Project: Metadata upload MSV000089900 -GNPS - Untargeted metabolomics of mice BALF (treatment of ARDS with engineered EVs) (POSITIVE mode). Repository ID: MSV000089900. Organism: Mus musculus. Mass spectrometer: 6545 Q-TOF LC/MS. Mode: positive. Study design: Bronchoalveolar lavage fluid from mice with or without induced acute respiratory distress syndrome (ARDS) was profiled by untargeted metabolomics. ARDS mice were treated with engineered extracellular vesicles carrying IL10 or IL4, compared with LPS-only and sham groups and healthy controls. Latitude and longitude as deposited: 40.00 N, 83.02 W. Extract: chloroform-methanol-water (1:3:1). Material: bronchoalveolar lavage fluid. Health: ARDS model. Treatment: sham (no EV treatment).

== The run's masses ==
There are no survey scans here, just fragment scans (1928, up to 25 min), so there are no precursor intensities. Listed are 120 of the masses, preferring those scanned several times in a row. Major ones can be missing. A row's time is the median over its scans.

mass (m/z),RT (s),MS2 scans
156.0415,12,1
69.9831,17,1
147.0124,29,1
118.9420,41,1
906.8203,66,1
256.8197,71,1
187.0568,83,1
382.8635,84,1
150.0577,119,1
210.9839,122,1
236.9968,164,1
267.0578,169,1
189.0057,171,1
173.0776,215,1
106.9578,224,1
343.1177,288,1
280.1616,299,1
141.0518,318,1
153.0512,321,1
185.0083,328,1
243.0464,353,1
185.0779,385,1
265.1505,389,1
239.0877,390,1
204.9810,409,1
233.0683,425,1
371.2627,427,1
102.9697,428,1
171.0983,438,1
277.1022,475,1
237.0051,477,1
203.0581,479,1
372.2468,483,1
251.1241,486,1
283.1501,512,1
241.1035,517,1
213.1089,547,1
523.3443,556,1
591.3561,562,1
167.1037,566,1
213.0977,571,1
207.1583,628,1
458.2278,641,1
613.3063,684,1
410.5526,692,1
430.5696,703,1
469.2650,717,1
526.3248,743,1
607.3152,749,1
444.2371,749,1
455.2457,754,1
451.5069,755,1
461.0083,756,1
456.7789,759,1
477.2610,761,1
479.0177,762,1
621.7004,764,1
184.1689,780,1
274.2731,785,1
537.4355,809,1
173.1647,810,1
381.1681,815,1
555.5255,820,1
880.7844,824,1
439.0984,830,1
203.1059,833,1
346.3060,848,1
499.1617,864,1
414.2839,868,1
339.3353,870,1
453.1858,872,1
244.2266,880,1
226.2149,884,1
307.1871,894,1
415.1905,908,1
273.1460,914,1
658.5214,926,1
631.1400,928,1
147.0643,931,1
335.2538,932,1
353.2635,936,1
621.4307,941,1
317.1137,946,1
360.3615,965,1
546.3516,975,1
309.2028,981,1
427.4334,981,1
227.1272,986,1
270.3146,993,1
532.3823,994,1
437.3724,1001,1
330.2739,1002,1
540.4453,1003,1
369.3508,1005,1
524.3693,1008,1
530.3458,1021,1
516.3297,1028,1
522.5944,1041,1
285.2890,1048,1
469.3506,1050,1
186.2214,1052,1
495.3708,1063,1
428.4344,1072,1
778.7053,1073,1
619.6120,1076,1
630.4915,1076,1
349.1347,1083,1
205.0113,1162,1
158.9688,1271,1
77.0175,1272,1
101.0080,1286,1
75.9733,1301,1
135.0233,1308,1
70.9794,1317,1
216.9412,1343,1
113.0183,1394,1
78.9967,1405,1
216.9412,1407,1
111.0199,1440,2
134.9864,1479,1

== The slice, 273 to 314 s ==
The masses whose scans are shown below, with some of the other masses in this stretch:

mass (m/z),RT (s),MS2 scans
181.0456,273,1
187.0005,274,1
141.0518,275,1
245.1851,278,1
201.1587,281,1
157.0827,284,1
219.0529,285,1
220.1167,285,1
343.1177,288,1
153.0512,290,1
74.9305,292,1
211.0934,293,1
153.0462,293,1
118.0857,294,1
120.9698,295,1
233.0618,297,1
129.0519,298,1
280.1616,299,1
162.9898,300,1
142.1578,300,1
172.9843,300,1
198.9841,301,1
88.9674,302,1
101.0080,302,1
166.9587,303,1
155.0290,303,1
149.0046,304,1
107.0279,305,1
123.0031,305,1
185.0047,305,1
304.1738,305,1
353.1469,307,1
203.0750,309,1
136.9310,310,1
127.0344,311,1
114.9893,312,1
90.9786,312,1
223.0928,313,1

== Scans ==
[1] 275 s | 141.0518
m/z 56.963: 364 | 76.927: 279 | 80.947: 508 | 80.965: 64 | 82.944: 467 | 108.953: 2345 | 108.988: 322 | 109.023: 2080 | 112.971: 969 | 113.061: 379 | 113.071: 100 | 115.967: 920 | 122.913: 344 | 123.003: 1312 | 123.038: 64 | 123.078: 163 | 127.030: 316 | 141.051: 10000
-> Ion formula probably C5H10NaO3+.

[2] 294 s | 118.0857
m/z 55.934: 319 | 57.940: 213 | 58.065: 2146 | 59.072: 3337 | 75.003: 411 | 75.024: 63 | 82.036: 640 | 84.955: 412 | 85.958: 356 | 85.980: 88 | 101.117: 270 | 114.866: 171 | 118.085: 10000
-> Composition C5H12NO2+; not identified further. Likely class: Carboxylic acids and derivatives.
Fragment ions:
118.085 = C5H12NO2+ (precursor)
58.065 = C3H8N+ (C2H4O2 lost)

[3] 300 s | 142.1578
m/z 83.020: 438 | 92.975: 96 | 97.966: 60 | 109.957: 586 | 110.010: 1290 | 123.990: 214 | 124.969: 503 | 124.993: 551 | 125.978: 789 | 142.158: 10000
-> Ion formula probably C9H20N+. This scan alone may not settle the call.

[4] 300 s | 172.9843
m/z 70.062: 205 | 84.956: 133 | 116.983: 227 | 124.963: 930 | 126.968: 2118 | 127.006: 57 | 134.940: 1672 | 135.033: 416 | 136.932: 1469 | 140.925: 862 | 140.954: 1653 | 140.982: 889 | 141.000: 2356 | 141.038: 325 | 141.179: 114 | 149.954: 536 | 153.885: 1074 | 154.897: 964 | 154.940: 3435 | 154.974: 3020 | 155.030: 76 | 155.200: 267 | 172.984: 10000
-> Reads as inorganic or metal-containing ion. This scan alone may not settle the call.

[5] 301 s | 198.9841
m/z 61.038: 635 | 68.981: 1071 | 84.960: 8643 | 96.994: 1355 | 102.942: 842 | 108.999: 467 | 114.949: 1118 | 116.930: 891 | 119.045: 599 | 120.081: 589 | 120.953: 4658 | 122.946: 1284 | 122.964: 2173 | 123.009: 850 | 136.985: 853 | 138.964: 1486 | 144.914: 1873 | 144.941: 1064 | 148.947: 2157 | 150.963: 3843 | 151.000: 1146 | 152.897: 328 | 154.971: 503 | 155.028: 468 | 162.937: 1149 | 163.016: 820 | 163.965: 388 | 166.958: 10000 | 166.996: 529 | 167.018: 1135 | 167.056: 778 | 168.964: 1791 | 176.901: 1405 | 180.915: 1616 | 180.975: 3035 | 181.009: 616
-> Reads as inorganic or metal-containing ion. This scan alone may not settle the call.

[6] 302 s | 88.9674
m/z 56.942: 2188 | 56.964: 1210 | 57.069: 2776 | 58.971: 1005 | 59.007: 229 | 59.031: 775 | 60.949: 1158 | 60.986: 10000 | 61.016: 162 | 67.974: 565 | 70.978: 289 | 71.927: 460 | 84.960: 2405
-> Reads as inorganic or metal-containing ion.

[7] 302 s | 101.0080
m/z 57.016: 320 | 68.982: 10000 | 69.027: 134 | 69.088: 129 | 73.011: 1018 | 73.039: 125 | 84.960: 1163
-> Reads as inorganic or metal-containing ion.

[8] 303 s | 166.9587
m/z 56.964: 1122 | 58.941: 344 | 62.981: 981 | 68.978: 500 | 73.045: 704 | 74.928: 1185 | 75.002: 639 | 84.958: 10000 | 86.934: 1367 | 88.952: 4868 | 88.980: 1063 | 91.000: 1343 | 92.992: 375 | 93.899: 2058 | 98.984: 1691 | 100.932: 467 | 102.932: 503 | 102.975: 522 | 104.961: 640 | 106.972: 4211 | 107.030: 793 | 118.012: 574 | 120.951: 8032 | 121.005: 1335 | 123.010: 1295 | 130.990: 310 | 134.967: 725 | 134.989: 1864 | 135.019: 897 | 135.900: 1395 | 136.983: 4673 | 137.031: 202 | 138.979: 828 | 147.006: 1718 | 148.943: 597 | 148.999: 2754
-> Reads as inorganic or metal-containing ion. This scan alone may not settle the call.

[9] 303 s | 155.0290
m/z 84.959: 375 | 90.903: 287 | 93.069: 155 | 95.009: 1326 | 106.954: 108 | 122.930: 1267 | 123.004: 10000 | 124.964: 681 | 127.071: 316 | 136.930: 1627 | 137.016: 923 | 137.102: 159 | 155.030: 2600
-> Precursor loses CH4O to 123.004, C2H4O2 to 95.009. No confident formula. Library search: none.

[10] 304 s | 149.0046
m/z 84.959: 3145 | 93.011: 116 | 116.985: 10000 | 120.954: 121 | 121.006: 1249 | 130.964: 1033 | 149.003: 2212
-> Reads as inorganic or metal-containing ion.

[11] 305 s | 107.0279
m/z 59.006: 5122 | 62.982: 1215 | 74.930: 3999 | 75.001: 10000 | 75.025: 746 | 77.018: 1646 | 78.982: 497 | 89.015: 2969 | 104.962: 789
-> Precursor loses CH2O to 77.018, CH4O to 75.001. No confident formula. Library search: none.

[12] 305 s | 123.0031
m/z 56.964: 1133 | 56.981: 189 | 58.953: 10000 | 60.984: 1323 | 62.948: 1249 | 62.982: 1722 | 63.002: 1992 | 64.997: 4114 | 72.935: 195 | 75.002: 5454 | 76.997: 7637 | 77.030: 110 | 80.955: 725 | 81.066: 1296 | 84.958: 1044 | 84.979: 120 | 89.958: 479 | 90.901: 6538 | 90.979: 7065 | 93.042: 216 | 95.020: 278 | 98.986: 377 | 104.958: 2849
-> Precursor loses CH2O2 to 76.997, C2H4O2 to 62.982. No confident formula. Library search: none.

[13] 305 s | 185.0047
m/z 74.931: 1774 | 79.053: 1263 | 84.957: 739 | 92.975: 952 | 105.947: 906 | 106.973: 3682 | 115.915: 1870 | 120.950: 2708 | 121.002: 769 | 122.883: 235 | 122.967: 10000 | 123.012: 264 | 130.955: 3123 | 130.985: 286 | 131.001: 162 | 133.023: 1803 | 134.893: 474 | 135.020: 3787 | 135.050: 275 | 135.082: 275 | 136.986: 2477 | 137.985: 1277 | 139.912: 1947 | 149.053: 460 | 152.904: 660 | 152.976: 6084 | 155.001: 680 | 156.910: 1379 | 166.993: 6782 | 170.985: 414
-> Reads as inorganic or metal-containing ion. This scan alone may not settle the call.

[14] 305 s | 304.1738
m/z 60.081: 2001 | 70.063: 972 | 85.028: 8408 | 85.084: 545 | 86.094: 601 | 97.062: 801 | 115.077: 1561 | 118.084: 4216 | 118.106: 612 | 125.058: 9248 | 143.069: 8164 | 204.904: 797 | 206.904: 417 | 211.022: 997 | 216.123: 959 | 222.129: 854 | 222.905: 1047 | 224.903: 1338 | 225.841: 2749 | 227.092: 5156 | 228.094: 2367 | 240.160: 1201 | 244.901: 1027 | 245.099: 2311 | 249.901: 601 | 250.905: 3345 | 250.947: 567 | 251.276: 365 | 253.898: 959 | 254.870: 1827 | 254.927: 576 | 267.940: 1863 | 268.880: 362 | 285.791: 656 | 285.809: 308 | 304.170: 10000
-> Lipid: CAR 7:1;O2 (C14H25NO6, [M+H]+).
Fragment ions:
245.099 = C11H17O6+ (C3H9N lost)
143.069 = C7H11O3+
85.028 = C4H5O2+
60.081 = C3H10N+

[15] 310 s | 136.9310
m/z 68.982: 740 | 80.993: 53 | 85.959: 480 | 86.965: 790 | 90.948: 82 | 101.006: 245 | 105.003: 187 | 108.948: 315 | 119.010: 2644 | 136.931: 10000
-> Reads as inorganic or metal-containing ion. This scan alone may not settle the call.

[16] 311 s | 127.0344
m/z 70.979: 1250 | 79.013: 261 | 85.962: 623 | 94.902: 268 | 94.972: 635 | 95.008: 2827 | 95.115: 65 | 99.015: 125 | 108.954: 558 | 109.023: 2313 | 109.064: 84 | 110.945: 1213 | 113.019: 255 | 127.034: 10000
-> Precursor loses H2O to 109.023, CH4O to 95.008. No confident formula. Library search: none.

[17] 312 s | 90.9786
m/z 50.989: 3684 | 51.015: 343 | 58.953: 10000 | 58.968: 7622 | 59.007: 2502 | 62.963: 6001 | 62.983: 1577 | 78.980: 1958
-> Reads as salt cluster ion.

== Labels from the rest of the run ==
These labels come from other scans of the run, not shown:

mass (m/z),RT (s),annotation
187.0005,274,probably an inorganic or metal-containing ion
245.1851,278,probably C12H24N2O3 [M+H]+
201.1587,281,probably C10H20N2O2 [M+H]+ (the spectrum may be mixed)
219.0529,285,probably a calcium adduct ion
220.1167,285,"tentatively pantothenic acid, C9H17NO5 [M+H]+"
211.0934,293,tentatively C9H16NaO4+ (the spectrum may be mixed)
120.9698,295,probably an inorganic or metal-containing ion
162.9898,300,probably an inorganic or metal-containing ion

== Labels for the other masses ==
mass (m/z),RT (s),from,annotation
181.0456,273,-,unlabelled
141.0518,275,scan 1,tentatively C5H10NaO3+
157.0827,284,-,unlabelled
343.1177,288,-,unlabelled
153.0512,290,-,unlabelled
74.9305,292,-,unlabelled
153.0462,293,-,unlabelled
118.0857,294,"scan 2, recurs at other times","C5H12NO2+ (perhaps background, or a peak's tail)"
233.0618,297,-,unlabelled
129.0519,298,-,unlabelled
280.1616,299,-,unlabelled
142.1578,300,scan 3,tentatively C9H20N+
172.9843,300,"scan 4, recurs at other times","probably an inorganic or metal-containing ion (perhaps background, or a peak's tail)"
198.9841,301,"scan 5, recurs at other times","probably an inorganic or metal-containing ion (perhaps background, or a peak's tail)"
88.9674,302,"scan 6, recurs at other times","probably an inorganic or metal-containing ion (perhaps background, or a peak's tail)"
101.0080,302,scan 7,probably an inorganic or metal-containing ion
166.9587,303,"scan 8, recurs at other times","probably an inorganic or metal-containing ion (perhaps background, or a peak's tail)"
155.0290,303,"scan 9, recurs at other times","unlabelled (perhaps background, or a peak's tail)"
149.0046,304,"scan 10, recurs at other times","probably an inorganic or metal-containing ion (perhaps background, or a peak's tail)"
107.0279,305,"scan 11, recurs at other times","unlabelled (perhaps background, or a peak's tail)"
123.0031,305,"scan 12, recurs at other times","unlabelled (perhaps background, or a peak's tail)"
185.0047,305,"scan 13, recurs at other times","probably an inorganic or metal-containing ion (perhaps background, or a peak's tail)"
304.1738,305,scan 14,"CAR 7:1;O2, C14H25NO6 [M+H]+"
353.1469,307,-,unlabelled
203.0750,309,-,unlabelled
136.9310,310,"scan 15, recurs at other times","probably an inorganic or metal-containing ion (perhaps background, or a peak's tail)"
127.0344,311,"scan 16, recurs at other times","unlabelled (perhaps background, or a peak's tail)"
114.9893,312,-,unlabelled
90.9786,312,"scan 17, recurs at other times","probably a salt cluster ion (perhaps background, or a peak's tail)"
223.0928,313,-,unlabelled